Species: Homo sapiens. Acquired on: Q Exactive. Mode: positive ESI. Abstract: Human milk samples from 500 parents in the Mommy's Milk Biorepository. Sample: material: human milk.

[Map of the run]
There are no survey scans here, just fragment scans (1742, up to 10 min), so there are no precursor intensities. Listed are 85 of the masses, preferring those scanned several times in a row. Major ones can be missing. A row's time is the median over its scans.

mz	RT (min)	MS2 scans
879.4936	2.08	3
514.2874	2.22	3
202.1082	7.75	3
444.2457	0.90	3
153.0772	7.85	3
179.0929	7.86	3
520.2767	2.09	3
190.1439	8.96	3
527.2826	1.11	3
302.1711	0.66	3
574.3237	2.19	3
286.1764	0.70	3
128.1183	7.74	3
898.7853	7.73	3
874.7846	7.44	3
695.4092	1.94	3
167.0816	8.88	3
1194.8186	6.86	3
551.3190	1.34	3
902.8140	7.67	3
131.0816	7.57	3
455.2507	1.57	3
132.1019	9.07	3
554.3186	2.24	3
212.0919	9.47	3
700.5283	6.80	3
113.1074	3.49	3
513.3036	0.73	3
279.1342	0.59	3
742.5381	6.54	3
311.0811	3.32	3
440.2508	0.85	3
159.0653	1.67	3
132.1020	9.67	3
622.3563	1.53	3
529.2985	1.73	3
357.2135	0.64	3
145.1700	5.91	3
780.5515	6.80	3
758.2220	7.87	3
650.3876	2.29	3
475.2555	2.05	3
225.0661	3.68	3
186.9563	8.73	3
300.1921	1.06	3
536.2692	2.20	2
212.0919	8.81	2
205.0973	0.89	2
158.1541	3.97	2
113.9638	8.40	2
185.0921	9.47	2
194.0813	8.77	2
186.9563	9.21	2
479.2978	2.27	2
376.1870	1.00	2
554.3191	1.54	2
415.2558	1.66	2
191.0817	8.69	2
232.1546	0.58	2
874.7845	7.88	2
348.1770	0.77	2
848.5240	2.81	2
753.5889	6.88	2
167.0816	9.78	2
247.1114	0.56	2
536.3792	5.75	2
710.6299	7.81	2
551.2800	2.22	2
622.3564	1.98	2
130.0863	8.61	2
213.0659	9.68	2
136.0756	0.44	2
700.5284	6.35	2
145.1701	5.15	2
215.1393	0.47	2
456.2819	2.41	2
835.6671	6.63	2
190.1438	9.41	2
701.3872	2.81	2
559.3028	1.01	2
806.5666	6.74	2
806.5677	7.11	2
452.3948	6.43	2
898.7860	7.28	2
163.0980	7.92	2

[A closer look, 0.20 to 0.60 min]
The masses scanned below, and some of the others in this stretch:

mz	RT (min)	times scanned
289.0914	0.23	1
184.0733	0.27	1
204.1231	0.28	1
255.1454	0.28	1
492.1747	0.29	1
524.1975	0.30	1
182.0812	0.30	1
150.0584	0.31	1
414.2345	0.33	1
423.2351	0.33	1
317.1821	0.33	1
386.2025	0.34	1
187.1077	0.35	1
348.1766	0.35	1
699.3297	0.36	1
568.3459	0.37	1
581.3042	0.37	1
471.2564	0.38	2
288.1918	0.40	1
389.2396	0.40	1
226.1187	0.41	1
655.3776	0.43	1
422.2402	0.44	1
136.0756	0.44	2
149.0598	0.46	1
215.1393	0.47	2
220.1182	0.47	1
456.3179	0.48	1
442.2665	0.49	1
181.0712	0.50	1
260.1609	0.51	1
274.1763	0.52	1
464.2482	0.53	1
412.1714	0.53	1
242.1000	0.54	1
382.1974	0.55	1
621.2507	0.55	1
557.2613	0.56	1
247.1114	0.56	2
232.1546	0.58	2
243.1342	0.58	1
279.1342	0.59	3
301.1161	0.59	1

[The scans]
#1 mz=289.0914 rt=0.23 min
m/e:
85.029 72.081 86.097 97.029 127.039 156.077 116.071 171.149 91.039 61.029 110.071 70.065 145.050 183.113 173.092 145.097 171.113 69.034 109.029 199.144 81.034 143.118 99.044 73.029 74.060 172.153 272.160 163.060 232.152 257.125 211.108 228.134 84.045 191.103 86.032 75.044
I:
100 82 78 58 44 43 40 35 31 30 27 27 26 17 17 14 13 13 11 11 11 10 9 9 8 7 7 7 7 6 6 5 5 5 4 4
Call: Neutral losses: C6H10O5 to 127.039, C6H12O6 to 109.029. Low-mass fragments fit 173.092 C7H13N2O3+, 163.060 C6H11O5+, 156.077 C6H10N3O2+, 145.050 C6H9O4+, 127.039 C6H7O3+, 116.071 C5H10NO2+, 110.071 C5H8N3+, 109.029 C6H5O2+, 99.044 C5H7O2+, 97.029 C5H5O2+, 91.039 C3H7O3+, 86.097 C5H12N+, 85.029 C4H5O2+, 81.034 C5H5O+, 74.060 C3H8NO+, 73.029 C3H5O2+, 72.081 C4H10N+, 70.065 C4H8N+, 69.034 C4H5O+, 61.029 C2H5O2+. Commonly read as 110.071 (histidine immonium), 86.097 (leucine or isoleucine immonium), 70.065 (proline immonium), though other structures fit.

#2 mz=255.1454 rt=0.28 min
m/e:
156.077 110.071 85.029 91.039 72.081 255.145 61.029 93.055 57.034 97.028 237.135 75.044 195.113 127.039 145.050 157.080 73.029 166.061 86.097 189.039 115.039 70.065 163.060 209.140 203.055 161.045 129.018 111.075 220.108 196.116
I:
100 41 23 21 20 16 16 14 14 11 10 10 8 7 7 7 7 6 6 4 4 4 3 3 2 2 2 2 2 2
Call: Likely valylhistidine, CC(C)C(N)C(=O)NC(Cc1cnc[nH]1)C(=O)O or a close isomer (C11H18N4O3, [M+H]+).
Peak assignments:
255.145: C11H19N4O3+ precursor
237.135: C11H17N4O2+ (loss of H2O)
195.113: C10H15N2O2+ (loss of CH4N2O)
166.061: C7H8N3O2+ (loss of C4H11NO)
156.077: C6H10N3O2+ (loss of C5H9NO)
127.039: C6H7O3+ (loss of C5H12N4)
110.071: C5H8N3+ (loss of C6H11NO3)
97.028: C5H5O2+ (loss of C6H14N4O)
93.055: C3H9O3+ (loss of C8H10N4)
91.039: C3H7O3+ (loss of C8H12N4)
86.097: C5H12N+ (loss of C6H7N3O3)
85.029: C4H5O2+ (loss of C7H14N4O)
75.044: C3H7O2+ (loss of C8H12N4O)
73.029: C3H5O2+ (loss of C8H14N4O)
72.081: C4H10N+ (loss of C7H9N3O3)
61.029: C2H5O2+ (loss of C9H14N4O)
57.034: C3H5O+ (loss of C8H14N4O2)

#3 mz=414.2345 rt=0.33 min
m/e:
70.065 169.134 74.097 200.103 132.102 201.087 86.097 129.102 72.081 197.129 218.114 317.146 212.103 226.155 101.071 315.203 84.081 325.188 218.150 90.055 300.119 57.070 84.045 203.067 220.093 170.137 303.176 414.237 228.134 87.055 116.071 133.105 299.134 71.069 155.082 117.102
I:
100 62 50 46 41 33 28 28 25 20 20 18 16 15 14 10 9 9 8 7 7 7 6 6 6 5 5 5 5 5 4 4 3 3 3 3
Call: C18H32N5O6+; most likely C18H31N5O6 as [M+H]+. No structure assigned.
Structure candidates for C18H31N5O6 [M+H]+, most likely first:
CC(NC(=O)C(CCC(N)=O)NC(=O)C(NC(=O)C1CCCN1)C(C)C)C(=O)O (in silico): 0.22
not listed: 0.78
Peak assignments:
414.237: C18H32N5O6+ precursor
325.188: C15H25N4O4+ (loss of C3H7NO2)
317.146: C12H21N4O6+ (loss of C6H11N)
315.203: C14H27N4O4+ (loss of C4H5NO2)
300.119: C12H18N3O6+ (loss of C6H14N2)
228.134: C10H18N3O3+ (loss of C8H14N2O3)
226.155: C11H20N3O2+ (loss of C7H12N2O4)
220.093: C7H14N3O5+ (loss of C11H18N2O)
218.150: C9H20N3O3+ (loss of C9H12N2O3)
218.114: C8H16N3O4+ (loss of C10H16N2O2)
212.103: C9H14N3O3+
203.067: C7H11N2O5+
201.087: C8H13N2O4+
200.103: C8H14N3O3+
197.129: C10H17N2O2+
169.134: C9H17N2O+
132.102: C6H14NO2+
129.102: C6H13N2O+
116.071: C5H10NO2+
101.071: C4H9N2O+
90.055: C3H8NO2+
87.055: C3H7N2O+
86.097: C5H12N+
84.081: C5H10N+
84.045: C4H6NO+
74.097: C4H12N+
72.081: C4H10N+
70.065: C4H8N+
57.070: C4H9+

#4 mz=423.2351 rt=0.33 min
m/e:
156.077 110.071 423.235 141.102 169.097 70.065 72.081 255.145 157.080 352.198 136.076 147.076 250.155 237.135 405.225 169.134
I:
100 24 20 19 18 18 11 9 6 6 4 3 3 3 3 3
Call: C19H31N6O5+; most likely C19H30N6O5 as [M+H]+. No structure assigned.
Structure candidates for C19H30N6O5 [M+H]+, most likely first:
CC(NC(=O)C1CCCN1)C(=O)NC(C(=O)NC(Cc1cnc[nH]1)C(=O)O)C(C)C (in silico): 0.13
CC(N)C(=O)N1CCCC1C(=O)NC(C(=O)NC(Cc1cnc[nH]1)C(=O)O)C(C)C (in silico): 0.08
not listed: 0.79
Peak assignments:
423.235: C19H31N6O5+ precursor
352.198: C16H26N5O4+ (loss of C3H5NO)
255.145: C11H19N4O3+ (loss of C8H12N2O2)
169.097: C8H13N2O2+
156.077: C6H10N3O2+
141.102: C7H13N2O+
110.071: C5H8N3+
72.081: C4H10N+
70.065: C4H8N+

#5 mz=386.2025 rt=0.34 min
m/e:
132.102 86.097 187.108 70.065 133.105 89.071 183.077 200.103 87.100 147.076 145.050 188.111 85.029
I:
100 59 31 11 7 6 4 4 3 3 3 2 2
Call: Ion formula probably C15H32NO10+. The call may need more than this one scan.

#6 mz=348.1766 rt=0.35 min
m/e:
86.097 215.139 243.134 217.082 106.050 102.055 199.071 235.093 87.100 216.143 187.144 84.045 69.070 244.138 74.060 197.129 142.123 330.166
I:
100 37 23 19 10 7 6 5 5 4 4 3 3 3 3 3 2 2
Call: Tentatively Ile-Glu-Ser, CCC(C)C(N)C(=O)NC(CCC(=O)O)C(=O)NC(CO)C(=O)O or a related isomer (C14H25N3O7, [M+H]+).
Peak assignments:
243.134: C11H19N2O4+ (loss of C3H7NO3)
235.093: C8H15N2O6+ (loss of C6H11NO)
217.082: C8H13N2O5+ (loss of C6H13NO2)
215.139: C10H19N2O3+ (loss of C4H7NO4)
199.071: C8H11N2O4+ (loss of C6H15NO3)
106.050: C3H8NO3+
102.055: C4H8NO2+
86.097: C5H12N+

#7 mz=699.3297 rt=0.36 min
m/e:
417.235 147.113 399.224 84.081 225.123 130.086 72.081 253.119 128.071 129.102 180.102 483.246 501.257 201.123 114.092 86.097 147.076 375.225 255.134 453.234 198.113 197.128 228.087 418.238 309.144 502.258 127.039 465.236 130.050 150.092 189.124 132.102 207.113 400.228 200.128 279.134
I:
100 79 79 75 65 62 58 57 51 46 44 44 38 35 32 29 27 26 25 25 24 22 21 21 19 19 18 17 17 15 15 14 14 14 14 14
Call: Neutral losses: C12H20O10 to 375.225. Low-mass fragments fit 150.092 C9H12NO+, 147.113 C6H15N2O2+, 147.076 C5H11N2O3+, 132.102 C6H14NO2+, 130.086 C6H12NO2+, 130.050 C5H8NO3+, 129.102 C6H13N2O+, 128.071 C6H10NO2+, 127.039 C6H7O3+, 114.092 C6H12NO+, 86.097 C5H12N+, 84.081 C5H10N+, 72.081 C4H10N+. Commonly read as 86.097 (leucine or isoleucine immonium), 84.081 (lysine or pipecolate immonium), though other structures fit. Ranked ion formulas (unconfirmed): C28H51N4O16+ 0.30.

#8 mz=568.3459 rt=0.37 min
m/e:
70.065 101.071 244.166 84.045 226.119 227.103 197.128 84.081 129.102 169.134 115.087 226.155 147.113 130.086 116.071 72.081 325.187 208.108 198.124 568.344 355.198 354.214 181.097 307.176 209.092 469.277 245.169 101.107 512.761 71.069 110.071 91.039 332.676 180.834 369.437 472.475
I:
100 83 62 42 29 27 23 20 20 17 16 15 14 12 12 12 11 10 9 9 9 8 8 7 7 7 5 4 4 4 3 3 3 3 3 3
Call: Low-mass fragments fit 169.134 C9H17N2O+, 147.113 C6H15N2O2+, 130.086 C6H12NO2+, 129.102 C6H13N2O+, 116.071 C5H10NO2+, 115.087 C5H11N2O+, 101.071 C4H9N2O+, 84.081 C5H10N+, 84.045 C4H6NO+, 72.081 C4H10N+, 70.065 C4H8N+. Commonly read as 84.081 (lysine or pipecolate immonium), 84.045 (glutamate or glutamine fragment), 70.065 (proline immonium), though other structures fit.

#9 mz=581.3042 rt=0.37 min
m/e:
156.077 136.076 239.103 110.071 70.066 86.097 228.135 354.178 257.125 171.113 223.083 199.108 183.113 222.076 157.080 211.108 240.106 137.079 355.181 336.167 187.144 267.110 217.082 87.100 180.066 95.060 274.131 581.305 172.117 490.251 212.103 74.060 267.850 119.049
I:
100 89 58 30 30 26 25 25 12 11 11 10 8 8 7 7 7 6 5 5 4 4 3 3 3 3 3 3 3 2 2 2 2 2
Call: Ion formula probably C25H41N8O8+.
Structure candidates for C25H40N8O8 [M+H]+, most likely first:
CC(C)CC(N)C(=O)NC(CC(N)=O)C(=O)N1CCCC1C(=O)NC(C(=O)NC(Cc1cnc[nH]1)C(=O)O)C(C)O (in silico): 0.11
not listed: 0.89
Peak assignments:
581.305: C25H41N8O8+ precursor
354.178: C15H24N5O5+
336.167: C15H22N5O4+
257.125: C10H17N4O4+
239.103: C11H15N2O4+
228.135: C10H18N3O3+
223.083: C9H11N4O3+
222.076: C11H12NO4+
211.108: C10H15N2O3+
199.108: C9H15N2O3+
187.144: C9H19N2O2+
183.113: C9H15N2O2+
171.113: C8H15N2O2+
156.077: C6H10N3O2+
136.076: C8H10NO+
110.071: C5H8N3+
86.097: C5H12N+
70.066: C4H8N+

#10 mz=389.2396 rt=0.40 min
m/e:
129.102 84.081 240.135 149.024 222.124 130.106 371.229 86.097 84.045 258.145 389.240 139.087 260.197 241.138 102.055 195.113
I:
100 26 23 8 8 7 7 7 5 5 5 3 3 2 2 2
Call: C17H33N4O6+; most likely C17H32N4O6 as [M+H]+. No structure assigned.
Structure candidates for C17H32N4O6 [M+H]+, most likely first:
Lys-Glu-Ile, CCC(C)C(NC(=O)C(CCC(=O)O)NC(=O)C(N)CCCCN)C(=O)O: 0.08
Lys-Glu-Leu, CC(C)CC(NC(=O)C(CCC(=O)O)NC(=O)C(N)CCCCN)C(=O)O: 0.08
not listed: 0.84
Peak assignments:
389.240: C17H33N4O6+ precursor
371.229: C17H31N4O5+ (loss of H2O)
258.145: C11H20N3O4+ (loss of C6H13NO2)
240.135: C11H18N3O3+ (loss of C6H15NO3)
149.024: C8H5O3+
129.102: C6H13N2O+
86.097: C5H12N+
84.081: C5H10N+
84.045: C4H6NO+

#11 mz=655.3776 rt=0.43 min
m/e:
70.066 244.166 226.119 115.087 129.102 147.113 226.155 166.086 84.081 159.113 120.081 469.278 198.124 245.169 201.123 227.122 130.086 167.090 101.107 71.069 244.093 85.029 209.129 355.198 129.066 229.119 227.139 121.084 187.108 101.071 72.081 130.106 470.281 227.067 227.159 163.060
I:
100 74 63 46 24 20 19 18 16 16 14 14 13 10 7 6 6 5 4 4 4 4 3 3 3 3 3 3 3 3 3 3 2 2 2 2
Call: Low-mass fragments fit 166.086 C9H12NO2+, 159.113 C7H15N2O2+, 147.113 C6H15N2O2+, 130.086 C6H12NO2+, 129.102 C6H13N2O+, 120.081 C8H10N+, 115.087 C5H11N2O+, 84.081 C5H10N+, 70.066 C4H8N+. Commonly read as 84.081 (lysine or pipecolate immonium), 70.066 (proline immonium), though other structures fit.

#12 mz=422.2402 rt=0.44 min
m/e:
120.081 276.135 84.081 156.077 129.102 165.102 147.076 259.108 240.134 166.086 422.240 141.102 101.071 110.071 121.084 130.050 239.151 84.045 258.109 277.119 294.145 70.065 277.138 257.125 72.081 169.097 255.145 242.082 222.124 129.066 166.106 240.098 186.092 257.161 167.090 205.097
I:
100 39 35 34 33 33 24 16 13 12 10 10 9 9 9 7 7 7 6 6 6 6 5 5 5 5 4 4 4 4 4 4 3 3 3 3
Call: C20H32N5O5+; most likely C20H31N5O5 as [M+H]+. No structure assigned.
Structure candidates for C20H31N5O5 [M+H]+, most likely first:
Phe-Lys-Gln, NCCCCC(NC(=O)C(N)Cc1ccccc1)C(=O)NC(CCC(N)=O)C(=O)O: 0.20
phenylalanylglutaminyllysine, NCCCCC(NC(=O)C(CCC(N)=O)NC(=O)C(N)Cc1ccccc1)C(=O)O: 0.20
Lys-Phe-Gln, NCCCCC(N)C(=O)NC(Cc1ccccc1)C(=O)NC(CCC(N)=O)C(=O)O: 0.09
not listed: 0.51
Peak assignments:
422.240: C20H32N5O5+ precursor
294.145: C14H20N3O4+ (loss of C6H12N2O)
277.119: C14H17N2O4+ (loss of C6H15N3O)
276.135: C14H18N3O3+ (loss of C6H14N2O2)
259.108: C14H15N2O3+ (loss of C6H17N3O2)
258.109: C10H16N3O5+ (loss of C10H16N2)
257.125: C10H17N4O4+ (loss of C10H15NO)
255.145: C11H19N4O3+ (loss of C9H13NO2)
240.134: C11H18N3O3+ (loss of C9H14N2O2)
239.151: C11H19N4O2+ (loss of C9H13NO3)
169.097: C8H13N2O2+
166.086: C9H12NO2+
165.102: C9H13N2O+
156.077: C6H10N3O2+
147.076: C5H11N2O3+
141.102: C7H13N2O+
130.050: C5H8NO3+
129.102: C6H13N2O+
120.081: C8H10N+
110.071: C5H8N3+
101.071: C4H9N2O+
84.081: C5H10N+
84.045: C4H6NO+
72.081: C4H10N+
70.065: C4H8N+

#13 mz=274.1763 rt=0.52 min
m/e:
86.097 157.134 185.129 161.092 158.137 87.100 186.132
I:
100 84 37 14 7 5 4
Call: C12H24N3O4+; most likely C12H23N3O4 as [M+H]+. No structure assigned.
Structure candidates for C12H23N3O4 [M+H]+, most likely first:
Ile-Ala-Ala, CCC(C)C(N)C(=O)NC(C)C(=O)NC(C)C(=O)O: 0.13
Leu-Ala-Ala, CC(C)CC(N)C(=O)NC(C)C(=O)NC(C)C(=O)O: 0.07
Ala-Ile-Ala, CCC(C)C(NC(=O)C(C)N)C(=O)NC(C)C(=O)O: 0.05
Ala-Leu-Ala, CC(C)CC(NC(=O)C(C)N)C(=O)NC(C)C(=O)O: 0.03
not listed: 0.72
Peak assignments:
185.129: C9H17N2O2+ (loss of C3H7NO2)
161.092: C6H13N2O3+ (loss of C6H11NO)
157.134: C8H17N2O+ (loss of C4H7NO3)
86.097: C5H12N+ (loss of C7H12N2O4)

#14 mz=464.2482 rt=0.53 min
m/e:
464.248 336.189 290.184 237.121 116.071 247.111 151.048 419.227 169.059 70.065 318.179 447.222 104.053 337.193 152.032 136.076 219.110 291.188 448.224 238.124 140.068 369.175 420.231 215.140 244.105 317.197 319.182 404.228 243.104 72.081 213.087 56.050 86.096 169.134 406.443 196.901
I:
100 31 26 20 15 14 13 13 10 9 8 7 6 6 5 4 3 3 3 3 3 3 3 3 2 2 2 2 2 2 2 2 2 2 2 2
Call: Ion formula probably C20H35N5NaO6+.
Peak assignments:
464.248: C20H35N5NaO6+ precursor
447.222: C20H32N4NaO6+ (loss of NH3)
419.227: C19H32N4NaO5+ (loss of CH3NO)
369.175: C14H26N4NaO6+ (loss of C6H9N)
336.189: C15H27N3NaO4+ (loss of C5H8N2O2)
318.179: C15H25N3NaO3+ (loss of C5H10N2O3)
290.184: C14H25N3NaO2+ (loss of C6H10N2O4)
244.105: C8H14N5O4+
237.121: C10H18N2NaO3+
219.110: C10H16N2NaO2+
215.140: C10H19N2O3+
213.087: C9H13N2O4+
169.134: C9H17N2O+
169.059: C5H10N2NaO3+
152.032: C5H7NNaO3+
151.048: C5H8N2NaO2+
140.068: C5H11NNaO2+
136.076: C8H10NO+
116.071: C5H10NO2+
86.096: C5H12N+
72.081: C4H10N+
70.065: C4H8N+
56.050: C3H6N+

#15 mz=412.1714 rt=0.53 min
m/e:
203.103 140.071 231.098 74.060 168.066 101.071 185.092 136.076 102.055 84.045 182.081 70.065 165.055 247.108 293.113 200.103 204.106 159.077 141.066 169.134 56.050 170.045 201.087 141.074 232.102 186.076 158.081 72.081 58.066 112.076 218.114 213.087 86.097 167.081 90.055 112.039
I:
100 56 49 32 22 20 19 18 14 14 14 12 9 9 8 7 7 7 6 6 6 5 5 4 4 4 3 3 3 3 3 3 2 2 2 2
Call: Tentatively Thr-Glu-Tyr, CC(O)C(N)C(=O)NC(CCC(=O)O)C(=O)NC(Cc1ccc(O)cc1)C(=O)O or a related isomer (C18H25N3O8, [M+H]+).
Structure candidates for C18H25N3O8 [M+H]+, most likely first:
Thr-Glu-Tyr, CC(O)C(N)C(=O)NC(CCC(=O)O)C(=O)NC(Cc1ccc(O)cc1)C(=O)O: 0.40
Glu-Thr-Tyr, CC(O)C(NC(=O)C(N)CCC(=O)O)C(=O)NC(Cc1ccc(O)cc1)C(=O)O: 0.04
not listed: 0.56
Peak assignments:
293.113: C14H17N2O5+ (loss of C4H9NO3)
247.108: C13H15N2O3+ (loss of C5H11NO5)
231.098: C9H15N2O5+ (loss of C9H11NO3)
203.103: C8H15N2O4+
201.087: C8H13N2O4+
200.103: C8H14N3O3+
185.092: C8H13N2O3+
182.081: C9H12NO3+
170.045: C7H8NO4+
169.134: C9H17N2O+
168.066: C8H10NO3+
165.055: C9H9O3+
159.077: C6H11N2O3+
141.066: C6H9N2O2+
140.071: C7H10NO2+
136.076: C8H10NO+
102.055: C4H8NO2+
101.071: C4H9N2O+
84.045: C4H6NO+
74.060: C3H8NO+
70.065: C4H8N+
56.050: C3H6N+

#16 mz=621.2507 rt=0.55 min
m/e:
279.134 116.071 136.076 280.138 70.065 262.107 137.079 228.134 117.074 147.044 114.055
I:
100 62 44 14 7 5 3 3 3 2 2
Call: Low-mass fragments fit 136.076 C8H10NO+, 116.071 C5H10NO2+, 70.065 C4H8N+. Commonly read as 136.076 (tyrosine immonium), though other structures fit.

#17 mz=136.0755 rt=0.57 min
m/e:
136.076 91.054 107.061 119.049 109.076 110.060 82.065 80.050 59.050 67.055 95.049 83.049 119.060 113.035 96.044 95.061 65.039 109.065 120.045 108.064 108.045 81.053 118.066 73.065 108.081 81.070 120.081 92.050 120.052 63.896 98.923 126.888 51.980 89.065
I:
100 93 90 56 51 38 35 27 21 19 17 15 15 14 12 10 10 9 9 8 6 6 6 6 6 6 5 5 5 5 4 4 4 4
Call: The ion is C8H10NO+.
Peak assignments:
136.076: C8H10NO+ precursor
120.045: C7H6NO+ (loss of CH4)
119.049: C8H7O+ (loss of NH3)
118.066: C8H8N+ (loss of H2O)
110.060: C6H8NO+ (loss of C2H2)
109.065: C7H9O+ (loss of HCN)
108.081: C7H10N+ (loss of CO)
108.045: C6H6NO+ (loss of C2H4)
96.044: C5H6NO+ (loss of C3H4)
95.049: C6H7O+ (loss of C2H3N)
92.050: C6H6N+ (loss of C2H4O)
91.054: C7H7+ (loss of CH3NO)
83.049: C5H7O+ (loss of C3H3N)
82.065: C5H8N+ (loss of C3H2O)
81.070: C6H9+ (loss of C2HNO)
80.050: C5H6N+ (loss of C3H4O)
67.055: C5H7+ (loss of C3H3NO)
65.039: C5H5+ (loss of C3H5NO)
59.050: C3H7O+ (loss of C5H3N)

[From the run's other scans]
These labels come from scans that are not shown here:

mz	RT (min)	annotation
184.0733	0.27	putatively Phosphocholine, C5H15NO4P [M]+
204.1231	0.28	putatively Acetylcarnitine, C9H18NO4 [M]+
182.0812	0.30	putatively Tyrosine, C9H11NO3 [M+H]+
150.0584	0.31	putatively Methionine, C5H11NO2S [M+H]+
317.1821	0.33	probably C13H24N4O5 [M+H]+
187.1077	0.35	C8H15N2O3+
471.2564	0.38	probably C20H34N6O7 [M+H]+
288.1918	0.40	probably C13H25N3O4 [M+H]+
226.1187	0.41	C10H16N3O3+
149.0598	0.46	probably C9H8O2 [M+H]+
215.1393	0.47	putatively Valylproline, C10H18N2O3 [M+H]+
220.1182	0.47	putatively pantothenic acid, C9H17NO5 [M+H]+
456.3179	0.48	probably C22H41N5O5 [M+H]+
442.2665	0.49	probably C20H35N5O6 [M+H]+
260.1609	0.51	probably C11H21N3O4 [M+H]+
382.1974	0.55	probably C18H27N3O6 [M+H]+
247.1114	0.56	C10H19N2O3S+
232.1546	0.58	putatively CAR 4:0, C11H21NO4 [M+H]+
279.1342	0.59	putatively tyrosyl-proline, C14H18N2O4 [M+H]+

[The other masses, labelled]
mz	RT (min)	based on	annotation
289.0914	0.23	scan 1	unknown
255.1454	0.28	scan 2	likely valylhistidine or an isomer, C11H18N4O3 [M+H]+
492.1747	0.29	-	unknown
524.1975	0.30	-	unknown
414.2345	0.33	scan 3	probably C18H31N5O6 [M+H]+
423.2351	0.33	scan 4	probably C19H30N6O5 [M+H]+
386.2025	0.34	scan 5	tentatively C15H32NO10+
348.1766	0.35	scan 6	tentatively Ile-Glu-Ser or an isomer, C14H25N3O7 [M+H]+
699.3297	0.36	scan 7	unknown
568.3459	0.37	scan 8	unknown
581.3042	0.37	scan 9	tentatively C25H41N8O8+
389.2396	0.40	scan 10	probably C17H32N4O6 [M+H]+
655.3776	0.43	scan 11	unknown
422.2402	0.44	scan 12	probably C20H31N5O5 [M+H]+
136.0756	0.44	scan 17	C8H10NO+
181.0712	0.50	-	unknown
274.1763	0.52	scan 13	probably C12H23N3O4 [M+H]+
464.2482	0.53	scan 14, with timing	probably [M+Na]+ of the molecule that gives 442.2665 (C20H35N5O6)
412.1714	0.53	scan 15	tentatively Thr-Glu-Tyr or an isomer, C18H25N3O8 [M+H]+
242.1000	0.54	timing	probably [M+Na]+ of the molecule that gives 220.1182 (putatively pantothenic acid)
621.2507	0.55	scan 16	unknown
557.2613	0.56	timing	probably [2M+H]+ of the molecule that gives 279.1342 (putatively tyrosyl-proline)
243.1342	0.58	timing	probably [M+H-NH3]+ of the molecule that gives 260.1609 (C11H21N3O4)
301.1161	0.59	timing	probably [M+Na]+ of the molecule that gives 279.1342 (putatively tyrosyl-proline)

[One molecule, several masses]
- At 0.47 min, 2 masses probably come from one molecule, putatively pantothenic acid (C9H17NO5): 220.1182 [M+H]+ and 242.1000 [M+Na]+.
- At 0.49 min, 2 masses probably come from one molecule, C20H35N5O6: 442.2665 [M+H]+ and 464.2482 [M+Na]+.
- At 0.51 min, 2 masses probably come from one molecule, C11H21N3O4: 260.1609 [M+H]+ and 243.1342 [M+H-NH3]+.
- At 0.59 min, 3 masses probably come from one molecule, putatively tyrosyl-proline (C14H18N2O4): 279.1342 [M+H]+, 301.1161 [M+Na]+ and 557.2613 [2M+H]+.